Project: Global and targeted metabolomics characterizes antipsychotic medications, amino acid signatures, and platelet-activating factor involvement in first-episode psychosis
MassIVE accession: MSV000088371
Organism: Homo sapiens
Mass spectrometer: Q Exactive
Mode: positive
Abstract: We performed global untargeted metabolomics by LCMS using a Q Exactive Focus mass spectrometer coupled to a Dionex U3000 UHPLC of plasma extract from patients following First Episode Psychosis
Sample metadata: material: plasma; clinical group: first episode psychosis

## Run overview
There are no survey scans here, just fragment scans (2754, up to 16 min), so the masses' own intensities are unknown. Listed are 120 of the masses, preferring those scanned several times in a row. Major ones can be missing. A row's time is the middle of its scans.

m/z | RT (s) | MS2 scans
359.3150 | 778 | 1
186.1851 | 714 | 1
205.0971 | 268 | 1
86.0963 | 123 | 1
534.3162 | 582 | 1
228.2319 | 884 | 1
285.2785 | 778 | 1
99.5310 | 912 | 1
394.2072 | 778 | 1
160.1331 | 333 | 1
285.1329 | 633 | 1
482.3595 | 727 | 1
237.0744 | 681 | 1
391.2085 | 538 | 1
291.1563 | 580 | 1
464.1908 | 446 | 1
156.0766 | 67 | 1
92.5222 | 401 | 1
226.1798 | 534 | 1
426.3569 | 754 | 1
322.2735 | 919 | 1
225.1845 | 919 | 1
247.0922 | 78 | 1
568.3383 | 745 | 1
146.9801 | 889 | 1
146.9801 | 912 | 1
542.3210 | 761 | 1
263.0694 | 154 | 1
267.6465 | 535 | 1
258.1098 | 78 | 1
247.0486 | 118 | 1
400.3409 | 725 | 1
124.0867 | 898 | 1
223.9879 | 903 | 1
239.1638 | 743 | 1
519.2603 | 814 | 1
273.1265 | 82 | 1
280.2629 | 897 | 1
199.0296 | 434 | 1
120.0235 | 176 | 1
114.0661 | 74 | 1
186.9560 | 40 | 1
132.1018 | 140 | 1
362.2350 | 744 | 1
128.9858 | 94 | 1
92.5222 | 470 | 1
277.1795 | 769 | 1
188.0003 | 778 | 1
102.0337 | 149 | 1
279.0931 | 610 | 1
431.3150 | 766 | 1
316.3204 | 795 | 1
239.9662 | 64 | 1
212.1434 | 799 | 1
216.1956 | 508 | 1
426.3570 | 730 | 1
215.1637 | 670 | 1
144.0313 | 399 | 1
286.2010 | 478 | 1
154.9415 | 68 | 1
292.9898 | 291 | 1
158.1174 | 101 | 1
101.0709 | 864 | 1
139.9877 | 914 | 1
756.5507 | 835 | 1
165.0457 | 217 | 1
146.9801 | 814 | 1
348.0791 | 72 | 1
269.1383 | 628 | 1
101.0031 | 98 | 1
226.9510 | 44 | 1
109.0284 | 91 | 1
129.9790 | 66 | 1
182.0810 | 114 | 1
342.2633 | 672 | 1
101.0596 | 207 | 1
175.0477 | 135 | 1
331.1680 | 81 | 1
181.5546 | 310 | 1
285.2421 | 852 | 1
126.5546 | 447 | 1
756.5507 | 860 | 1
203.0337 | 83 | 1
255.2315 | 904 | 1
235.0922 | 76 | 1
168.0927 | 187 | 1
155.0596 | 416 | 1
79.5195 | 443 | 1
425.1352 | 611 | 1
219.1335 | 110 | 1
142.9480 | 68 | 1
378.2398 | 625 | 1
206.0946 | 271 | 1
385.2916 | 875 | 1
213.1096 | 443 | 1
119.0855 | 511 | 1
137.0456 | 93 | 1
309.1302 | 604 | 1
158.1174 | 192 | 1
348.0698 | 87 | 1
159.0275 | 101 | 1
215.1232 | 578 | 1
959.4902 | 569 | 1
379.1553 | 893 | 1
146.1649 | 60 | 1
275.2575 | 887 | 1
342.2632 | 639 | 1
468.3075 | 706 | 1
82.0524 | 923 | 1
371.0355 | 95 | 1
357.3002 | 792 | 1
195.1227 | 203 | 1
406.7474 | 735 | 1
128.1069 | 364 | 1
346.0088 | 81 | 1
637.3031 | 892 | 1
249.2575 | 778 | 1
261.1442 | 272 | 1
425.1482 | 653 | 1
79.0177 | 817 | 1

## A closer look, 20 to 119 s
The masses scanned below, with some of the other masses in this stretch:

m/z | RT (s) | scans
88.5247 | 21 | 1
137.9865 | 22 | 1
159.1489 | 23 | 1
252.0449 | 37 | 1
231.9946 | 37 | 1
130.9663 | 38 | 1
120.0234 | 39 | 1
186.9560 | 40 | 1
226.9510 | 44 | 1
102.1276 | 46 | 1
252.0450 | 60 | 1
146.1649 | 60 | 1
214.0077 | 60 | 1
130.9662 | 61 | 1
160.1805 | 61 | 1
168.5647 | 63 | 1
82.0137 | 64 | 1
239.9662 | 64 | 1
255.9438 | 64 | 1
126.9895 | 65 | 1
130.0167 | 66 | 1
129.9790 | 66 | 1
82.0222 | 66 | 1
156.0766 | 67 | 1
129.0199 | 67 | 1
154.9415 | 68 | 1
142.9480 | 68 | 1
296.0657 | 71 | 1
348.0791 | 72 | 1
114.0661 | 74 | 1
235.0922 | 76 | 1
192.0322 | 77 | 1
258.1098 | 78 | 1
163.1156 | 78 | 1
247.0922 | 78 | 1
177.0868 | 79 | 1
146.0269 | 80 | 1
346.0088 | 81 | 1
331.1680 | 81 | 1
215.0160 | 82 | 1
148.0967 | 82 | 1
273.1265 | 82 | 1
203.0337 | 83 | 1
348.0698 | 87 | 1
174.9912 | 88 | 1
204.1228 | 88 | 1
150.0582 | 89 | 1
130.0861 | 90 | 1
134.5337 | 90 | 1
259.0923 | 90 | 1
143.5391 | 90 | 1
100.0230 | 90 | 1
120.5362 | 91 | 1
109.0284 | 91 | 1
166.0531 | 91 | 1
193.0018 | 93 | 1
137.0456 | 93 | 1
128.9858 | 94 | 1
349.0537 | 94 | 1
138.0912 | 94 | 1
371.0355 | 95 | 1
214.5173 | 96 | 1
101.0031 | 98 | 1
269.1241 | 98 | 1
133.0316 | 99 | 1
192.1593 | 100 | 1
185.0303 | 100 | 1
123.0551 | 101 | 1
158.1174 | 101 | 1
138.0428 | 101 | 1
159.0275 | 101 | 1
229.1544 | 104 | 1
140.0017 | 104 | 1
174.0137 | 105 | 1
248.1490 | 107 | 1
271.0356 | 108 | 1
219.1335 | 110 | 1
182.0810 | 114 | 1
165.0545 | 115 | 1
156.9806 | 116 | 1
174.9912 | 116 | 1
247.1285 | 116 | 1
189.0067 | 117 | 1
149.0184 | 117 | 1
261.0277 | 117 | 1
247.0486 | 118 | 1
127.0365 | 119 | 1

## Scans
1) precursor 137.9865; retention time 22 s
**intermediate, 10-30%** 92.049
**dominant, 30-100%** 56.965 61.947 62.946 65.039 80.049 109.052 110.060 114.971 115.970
No formula scored well. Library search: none.

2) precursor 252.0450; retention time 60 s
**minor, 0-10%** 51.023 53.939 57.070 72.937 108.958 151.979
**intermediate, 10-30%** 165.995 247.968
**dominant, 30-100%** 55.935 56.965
Reads as inorganic or metal-containing ion.

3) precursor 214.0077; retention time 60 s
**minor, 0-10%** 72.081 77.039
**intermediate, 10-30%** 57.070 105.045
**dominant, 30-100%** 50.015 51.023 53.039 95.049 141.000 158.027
Candidate ion formulas, none certain: C8H9NO2PS+, score 0.09. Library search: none.

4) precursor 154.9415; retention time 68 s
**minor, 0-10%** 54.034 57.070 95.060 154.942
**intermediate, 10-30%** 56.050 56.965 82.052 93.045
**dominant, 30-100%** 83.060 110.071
Precursor loses H3PO4 to 56.965. No formula scored well. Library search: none.

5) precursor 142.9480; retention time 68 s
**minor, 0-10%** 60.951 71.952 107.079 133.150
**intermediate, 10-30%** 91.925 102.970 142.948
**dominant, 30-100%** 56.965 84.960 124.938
Reads as inorganic or metal-containing ion.

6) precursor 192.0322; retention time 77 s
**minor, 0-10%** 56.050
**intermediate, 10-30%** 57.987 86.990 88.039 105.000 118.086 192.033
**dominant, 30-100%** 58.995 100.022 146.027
Tentatively 2-methyl-1,3-thiazolidine-2,4-dicarboxylic acid, CC1(C(=O)O)NC(C(=O)O)CS1 (C6H9NO4S, [M+H]+). Likely class: Carboxylic acids and derivatives.
Peak formulas, by exact mass: 56.050 C3H6N+ loss of C3H4O4S; 58.995 C2H3S+ loss of C4H7NO4; 86.990 C3H3OS+ loss of C3H7NO3; 88.039 C3H6NO2+ loss of C3H4O2S; 100.022 C4H6NS+ loss of C2H4O4; 105.000 C3H5O2S+ loss of C3H5NO2; 146.027 C5H8NO2S+ loss of CH2O2; 192.033 C6H10NO4S+ precursor
Structure candidates for C6H9NO4S [M+H]+, most likely first: 2-methyl-1,3-thiazolidine-2,4-dicarboxylic acid, CC1(C(=O)O)NC(C(=O)O)CS1 59%; 2-(carboxymethyl)-1,3-thiazolidine-4-carboxylic acid, O=C(O)CC1NC(C(=O)O)CS1 6%; thiomorpholine-3,5-dicarboxylic acid, O=C(O)C1CSCC(C(=O)O)N1 6%; thiomorpholine-2,5-dicarboxylic acid, O=C(O)C1CSC(C(=O)O)CN1 5%; 2-methyl-1,3-thiazolidine-2,5-dicarboxylic acid, CC1(C(=O)O)NCC(C(=O)O)S1 4%; something else 20%

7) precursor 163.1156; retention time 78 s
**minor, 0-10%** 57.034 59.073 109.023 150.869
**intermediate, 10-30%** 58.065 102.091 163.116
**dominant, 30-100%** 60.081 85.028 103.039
Ion formula C7H16NO3+; adduct and structure open. Likely class: Organonitrogen compounds. The selected precursor is its M+1 isotope peak.

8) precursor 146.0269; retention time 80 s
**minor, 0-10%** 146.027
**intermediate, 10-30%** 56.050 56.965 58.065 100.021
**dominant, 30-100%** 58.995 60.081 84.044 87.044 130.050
Tentative composition C5H8NO2S+. May be an in-source fragment.
Peak formulas, by exact mass: 56.050 C3H6N+ loss of C2H2O2S; 58.065 C3H8N+ loss of C2O2S; 58.995 C2H3S+ loss of C3H5NO2; 84.044 C4H6NO+ loss of CH2OS; 87.044 C4H7O2+ loss of CHNS; 100.021 C4H6NS+ loss of CH2O2; 146.027 C5H8NO2S+ precursor

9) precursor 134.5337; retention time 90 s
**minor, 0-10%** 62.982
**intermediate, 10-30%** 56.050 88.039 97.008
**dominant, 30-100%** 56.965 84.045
No formula scored well. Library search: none.

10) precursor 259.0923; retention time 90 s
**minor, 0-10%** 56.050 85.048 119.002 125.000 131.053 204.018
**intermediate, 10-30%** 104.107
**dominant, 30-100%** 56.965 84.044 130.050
Ion formula C10H15N2O6+; adduct and structure open. Likely class: Carboxylic acids and derivatives.
Peak formulas, by exact mass: 56.050 C3H6N+; 84.044 C4H6NO+ loss of C6H9NO5; 130.050 C5H8NO3+ loss of C5H7NO3

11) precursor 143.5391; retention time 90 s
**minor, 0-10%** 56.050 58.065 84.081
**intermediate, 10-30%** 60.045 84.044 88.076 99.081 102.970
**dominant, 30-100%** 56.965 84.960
No formula scored well. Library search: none.

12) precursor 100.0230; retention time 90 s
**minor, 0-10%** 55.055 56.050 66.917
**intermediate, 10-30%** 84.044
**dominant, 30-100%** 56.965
No formula scored well. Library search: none.

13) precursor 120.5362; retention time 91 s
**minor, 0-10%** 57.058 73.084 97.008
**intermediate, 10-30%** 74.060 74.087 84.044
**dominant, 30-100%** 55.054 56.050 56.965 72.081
No formula scored well. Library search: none.

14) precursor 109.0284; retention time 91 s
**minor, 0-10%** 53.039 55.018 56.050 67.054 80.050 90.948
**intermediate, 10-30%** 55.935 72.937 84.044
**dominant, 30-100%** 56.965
By mass alone: 53.039 C4H5+. No formula scored well. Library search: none.

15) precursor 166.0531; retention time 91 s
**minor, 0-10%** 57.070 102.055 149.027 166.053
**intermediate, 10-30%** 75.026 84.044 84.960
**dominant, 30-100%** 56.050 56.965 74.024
Ion formula C5H12NO3S+; adduct and structure open. Likely class: Carboxylic acids and derivatives.
Peak formulas, by exact mass: 56.050 C3H6N+ loss of C2H6O3S; 57.070 C4H9+ loss of CH3NO3S; 74.024 C2H4NO2+ loss of C3H8OS; 84.044 C4H6NO+; 149.027 C5H9O3S+ loss of NH3; 166.053 C5H12NO3S+ precursor

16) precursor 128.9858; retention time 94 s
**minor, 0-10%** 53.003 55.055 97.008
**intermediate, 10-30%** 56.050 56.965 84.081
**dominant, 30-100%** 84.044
No formula scored well. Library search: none.

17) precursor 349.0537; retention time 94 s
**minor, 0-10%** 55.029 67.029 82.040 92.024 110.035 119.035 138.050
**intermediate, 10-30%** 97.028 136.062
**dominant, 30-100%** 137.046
Level 2: Inosine-5'-monophosphate | C10H13N4O8P | [M+H]+ | O=P(O)(O)OCC1OC(n2cnc3c(O)ncnc32)C(O)C1O. Class: Nucleosides, nucleotides, and analogues > Purine nucleotides.
Peak formulas, by exact mass: 97.028 C5H5O2+; 110.035 C4H4N3O+; 119.035 C5H3N4+; 137.046 C5H5N4O+

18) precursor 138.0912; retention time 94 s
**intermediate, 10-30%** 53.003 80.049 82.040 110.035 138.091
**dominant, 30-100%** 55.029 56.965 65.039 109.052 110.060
Tentatively p-phenetidine, CCOc1ccc(N)cc1 (C8H11NO, [M+H]+). A better scan would help confirm this.
Peak formulas, by exact mass: 53.003 C3HO+ loss of C5H11N; 65.039 C5H5+ loss of C3H7NO; 80.049 C5H6N+ loss of C3H6O; 109.052 C6H7NO+•; 110.060 C6H8NO+ loss of C2H4; 138.091 C8H12NO+ precursor
Structure candidates for C8H11NO [M+H]+, most likely first: p-phenetidine, CCOc1ccc(N)cc1 58%; o-phenetidine, CCOc1ccccc1N 5%; something else 37%

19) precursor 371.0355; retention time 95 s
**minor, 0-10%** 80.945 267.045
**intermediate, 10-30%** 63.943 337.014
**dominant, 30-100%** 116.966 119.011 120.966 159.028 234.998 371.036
Appears at about the same time as scan 17, and the two masses fit one molecule, C10H13N4O8P, as [M+H]+ there and [M+Na]+ here. The ion is then C10H13N4NaO8P+.

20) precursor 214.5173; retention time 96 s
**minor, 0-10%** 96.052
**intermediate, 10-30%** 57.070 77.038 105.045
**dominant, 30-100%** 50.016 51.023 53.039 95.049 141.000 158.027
No formula scored well. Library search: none.

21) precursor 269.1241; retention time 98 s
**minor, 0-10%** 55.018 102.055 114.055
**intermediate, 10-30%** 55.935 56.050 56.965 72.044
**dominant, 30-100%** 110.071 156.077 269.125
[M+H]+ of C11H16N4O4. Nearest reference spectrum N-Acetyl-L-carnosine, CC(=O)NCCC(=O)NC(Cc1cnc[nH]1)C(=O)O; the fit is partial, so an isomer is as likely. (Organic acids and derivatives > Peptidomimetics).
Peak formulas, by exact mass: 55.018 C3H3O+; 56.050 C3H6N+; 72.044 C3H6NO+ loss of C8H11N3O3; 110.071 C5H8N3+ loss of C6H9NO4; 114.055 C5H8NO2+ loss of C6H9N3O2; 156.077 C6H10N3O2+ loss of C5H7NO2; 269.125 C11H17N4O4+ precursor

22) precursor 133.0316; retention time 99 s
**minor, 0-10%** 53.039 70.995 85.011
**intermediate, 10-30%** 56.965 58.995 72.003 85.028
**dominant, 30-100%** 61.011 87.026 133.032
C5H9O2S+; most likely C5H8O2S as [M+H]+. No structure assigned.
Peak formulas, by exact mass: 53.039 C4H5+ loss of CH4O2S; 58.995 C2H3S+ loss of C3H6O2; 61.011 C2H5S+ loss of C3H4O2; 70.995 C3H3S+ loss of C2H6O2; 85.011 C4H5S+ loss of CH4O2; 85.028 C4H5O2+ loss of CH4S; 87.026 C4H7S+ loss of CH2O2; 133.032 C5H9O2S+ precursor
Structure candidates for C5H8O2S [M+H]+, most likely first: 3-methylsulfanyloxolan-2-one, CSC1CCOC1=O 42%; something else 58%

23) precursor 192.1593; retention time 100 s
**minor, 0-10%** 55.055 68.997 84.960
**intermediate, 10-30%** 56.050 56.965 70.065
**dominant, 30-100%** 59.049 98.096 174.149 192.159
Formula C9H21NO3, ion [M+H]+. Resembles Triisopropanolamine (CC(O)CN(CC(C)O)CC(C)O) but not peak for peak; possibly an isomer.
Peak formulas, by exact mass: 55.055 C4H7+; 56.050 C3H6N+; 59.049 C3H7O+ loss of C6H15NO2; 70.065 C4H8N+; 98.096 C6H12N+; 174.149 C9H20NO2+ loss of H2O; 192.159 C9H22NO3+ precursor

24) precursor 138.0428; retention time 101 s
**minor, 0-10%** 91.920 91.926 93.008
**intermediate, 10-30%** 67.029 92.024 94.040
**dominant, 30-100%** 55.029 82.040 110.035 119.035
By mass alone: 110.035 C4H4N3O+, 94.040 C4H4N3+, 92.024 C4H2N3+, 82.040 C3H4N3+, 67.029 C3H3N2+, 55.029 C2H3N2+. No formula scored well. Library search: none.

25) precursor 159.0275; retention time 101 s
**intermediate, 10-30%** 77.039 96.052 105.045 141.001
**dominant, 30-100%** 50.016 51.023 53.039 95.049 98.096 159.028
Ion formula C5H4N4NaO+; adduct and structure open. This ion alone may not settle the call. Much of the strong signal is not assigned to this ion.

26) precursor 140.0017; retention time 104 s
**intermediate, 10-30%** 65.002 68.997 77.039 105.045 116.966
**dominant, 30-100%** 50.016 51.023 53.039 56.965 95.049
By mass alone: 77.039 C6H5+, 51.023 C4H3+. No formula scored well. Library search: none.

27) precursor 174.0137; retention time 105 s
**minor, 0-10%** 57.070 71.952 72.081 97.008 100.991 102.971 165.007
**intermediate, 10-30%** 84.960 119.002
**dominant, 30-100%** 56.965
Reads as inorganic or metal-containing ion.

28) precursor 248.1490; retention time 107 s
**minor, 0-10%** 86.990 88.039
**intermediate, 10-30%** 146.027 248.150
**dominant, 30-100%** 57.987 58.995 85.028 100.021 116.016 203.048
Ion formula C11H22NO5+; adduct and structure open. A better scan would help confirm this. Much of the strong signal is not assigned to this ion.

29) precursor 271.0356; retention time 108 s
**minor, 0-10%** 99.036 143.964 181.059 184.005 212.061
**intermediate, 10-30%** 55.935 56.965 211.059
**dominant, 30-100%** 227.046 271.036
Tentative composition C8H12N2NaO5S+.
Peak formulas, by exact mass: 181.059 C6H10N2NaO3+ loss of C2H2O2S; 227.046 C7H12N2NaO3S+ loss of CO2; 271.036 C8H12N2NaO5S+ precursor

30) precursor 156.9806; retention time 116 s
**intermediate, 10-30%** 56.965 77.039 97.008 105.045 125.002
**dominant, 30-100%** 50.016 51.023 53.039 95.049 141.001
No formula scored well. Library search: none.

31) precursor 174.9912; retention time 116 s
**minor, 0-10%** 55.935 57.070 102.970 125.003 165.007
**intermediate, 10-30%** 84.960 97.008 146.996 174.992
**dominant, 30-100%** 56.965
Likely calcium adduct ion: CaC4H7O5+.

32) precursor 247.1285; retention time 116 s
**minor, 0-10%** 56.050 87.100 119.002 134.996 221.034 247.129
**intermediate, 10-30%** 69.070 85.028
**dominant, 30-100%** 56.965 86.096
Tentative composition C10H19N2O5+. Likely class: Carboxylic acids and derivatives.
Peak formulas, by exact mass: 69.070 C5H9+ loss of C5H10N2O5; 85.028 C4H5O2+ loss of C6H14N2O3; 86.096 C5H12N+ loss of C5H7NO5; 247.129 C10H19N2O5+ precursor
Structure candidates for C10H18N2O5 [M+H]+, most likely first: Leu-Asp, CC(C)CC(N)C(=O)NC(CC(=O)O)C(=O)O 9%; Ile-Asp, CCC(C)C(N)C(=O)NC(CC(=O)O)C(=O)O 9%; Asp-Ile, CCC(C)C(NC(=O)C(N)CC(=O)O)C(=O)O 3%; something else 79%

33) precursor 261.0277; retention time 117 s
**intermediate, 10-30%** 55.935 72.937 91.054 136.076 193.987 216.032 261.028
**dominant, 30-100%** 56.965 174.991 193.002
No formula scored well. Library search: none.

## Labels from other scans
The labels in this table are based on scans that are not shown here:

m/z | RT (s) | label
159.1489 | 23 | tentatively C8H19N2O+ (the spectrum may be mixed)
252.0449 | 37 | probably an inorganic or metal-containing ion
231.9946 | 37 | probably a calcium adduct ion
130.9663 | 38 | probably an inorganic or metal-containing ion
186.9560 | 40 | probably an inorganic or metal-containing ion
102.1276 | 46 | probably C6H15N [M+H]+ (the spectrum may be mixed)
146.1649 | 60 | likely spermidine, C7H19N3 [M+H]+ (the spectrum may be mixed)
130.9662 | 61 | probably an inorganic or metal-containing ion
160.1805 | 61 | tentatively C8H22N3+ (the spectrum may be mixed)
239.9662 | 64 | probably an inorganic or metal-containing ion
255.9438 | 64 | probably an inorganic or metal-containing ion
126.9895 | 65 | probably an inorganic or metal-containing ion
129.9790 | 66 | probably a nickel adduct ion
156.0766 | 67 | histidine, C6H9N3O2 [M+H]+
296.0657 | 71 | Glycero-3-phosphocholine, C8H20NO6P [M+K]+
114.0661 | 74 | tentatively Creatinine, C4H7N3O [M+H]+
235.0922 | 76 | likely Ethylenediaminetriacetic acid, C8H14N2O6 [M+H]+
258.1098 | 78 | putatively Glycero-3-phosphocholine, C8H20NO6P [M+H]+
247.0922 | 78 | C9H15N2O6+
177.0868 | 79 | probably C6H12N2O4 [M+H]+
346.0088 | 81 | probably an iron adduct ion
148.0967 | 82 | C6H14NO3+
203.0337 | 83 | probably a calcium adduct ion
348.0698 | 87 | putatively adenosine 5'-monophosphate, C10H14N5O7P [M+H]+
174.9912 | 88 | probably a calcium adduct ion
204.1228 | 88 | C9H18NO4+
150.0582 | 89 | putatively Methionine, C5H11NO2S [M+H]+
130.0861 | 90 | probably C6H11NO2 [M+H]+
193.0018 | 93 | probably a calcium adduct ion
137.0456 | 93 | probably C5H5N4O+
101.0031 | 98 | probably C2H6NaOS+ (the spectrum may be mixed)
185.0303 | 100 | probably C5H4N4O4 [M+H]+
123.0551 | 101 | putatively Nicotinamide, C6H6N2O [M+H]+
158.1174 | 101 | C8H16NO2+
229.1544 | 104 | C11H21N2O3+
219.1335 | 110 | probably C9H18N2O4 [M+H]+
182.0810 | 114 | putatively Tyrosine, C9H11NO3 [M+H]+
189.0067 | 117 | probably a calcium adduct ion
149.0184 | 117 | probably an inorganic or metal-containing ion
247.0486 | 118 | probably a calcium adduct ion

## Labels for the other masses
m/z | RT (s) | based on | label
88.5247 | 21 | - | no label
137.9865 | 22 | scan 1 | no label
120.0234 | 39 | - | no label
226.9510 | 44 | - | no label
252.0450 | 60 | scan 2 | probably an inorganic or metal-containing ion
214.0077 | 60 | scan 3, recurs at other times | no label (perhaps background, or a peak's tail)
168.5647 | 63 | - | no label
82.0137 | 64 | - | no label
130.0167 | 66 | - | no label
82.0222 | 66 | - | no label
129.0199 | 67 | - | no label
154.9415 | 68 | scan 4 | no label
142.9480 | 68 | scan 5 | probably an inorganic or metal-containing ion
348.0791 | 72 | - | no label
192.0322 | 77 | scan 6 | tentatively 2-methyl-1,3-thiazolidine-2,4-dicarboxylic acid, C6H9NO4S [M+H]+
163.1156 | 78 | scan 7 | perhaps an isotope peak of C7H16NO3+
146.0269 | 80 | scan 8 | tentatively C5H8NO2S+
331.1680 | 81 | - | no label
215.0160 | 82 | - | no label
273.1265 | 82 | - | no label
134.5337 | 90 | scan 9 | no label
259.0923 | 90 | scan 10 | C10H15N2O6+
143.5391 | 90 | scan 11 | no label
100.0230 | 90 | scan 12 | no label
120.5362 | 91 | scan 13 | no label
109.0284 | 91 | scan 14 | no label
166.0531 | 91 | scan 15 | C5H12NO3S+
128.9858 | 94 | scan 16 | no label
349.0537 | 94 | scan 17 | putatively Inosine-5'-monophosphate, C10H13N4O8P [M+H]+
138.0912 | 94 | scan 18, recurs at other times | tentatively p-phenetidine, C8H11NO [M+H]+ (perhaps background, or a peak's tail)
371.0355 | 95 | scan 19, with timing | probably [M+Na]+ of the molecule that gives 349.0537 (putatively Inosine-5'-monophosphate)
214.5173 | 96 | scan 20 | no label
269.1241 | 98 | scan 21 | tentatively N-Acetyl-L-carnosine or an isomer, C11H16N4O4 [M+H]+
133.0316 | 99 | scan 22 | probably C5H8O2S [M+H]+
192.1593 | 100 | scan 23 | tentatively Triisopropanolamine or an isomer, C9H21NO3 [M+H]+, usually a lab contaminant
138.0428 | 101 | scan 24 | no label
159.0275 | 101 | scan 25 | probably C5H4N4NaO+ (the spectrum may be mixed)
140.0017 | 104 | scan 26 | no label
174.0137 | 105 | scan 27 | probably an inorganic or metal-containing ion
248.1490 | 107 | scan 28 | probably C11H22NO5+ (the spectrum may be mixed)
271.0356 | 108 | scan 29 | tentatively C8H12N2NaO5S+
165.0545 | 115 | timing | probably [M+H-NH3]+ of the molecule that gives 182.0810 (putatively Tyrosine)
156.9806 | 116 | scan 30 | no label
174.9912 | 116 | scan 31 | probably a calcium adduct ion
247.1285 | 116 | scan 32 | tentatively C10H19N2O5+
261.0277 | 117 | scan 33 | no label
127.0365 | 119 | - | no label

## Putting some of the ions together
- At 94 s, 2 masses probably come from one molecule, putatively Inosine-5'-monophosphate (C10H13N4O8P): 349.0537 [M+H]+ and 371.0355 [M+Na]+.
- At 114 s, 2 masses probably come from one molecule, putatively Tyrosine (C9H11NO3): 182.0810 [M+H]+ and 165.0545 [M+H-NH3]+.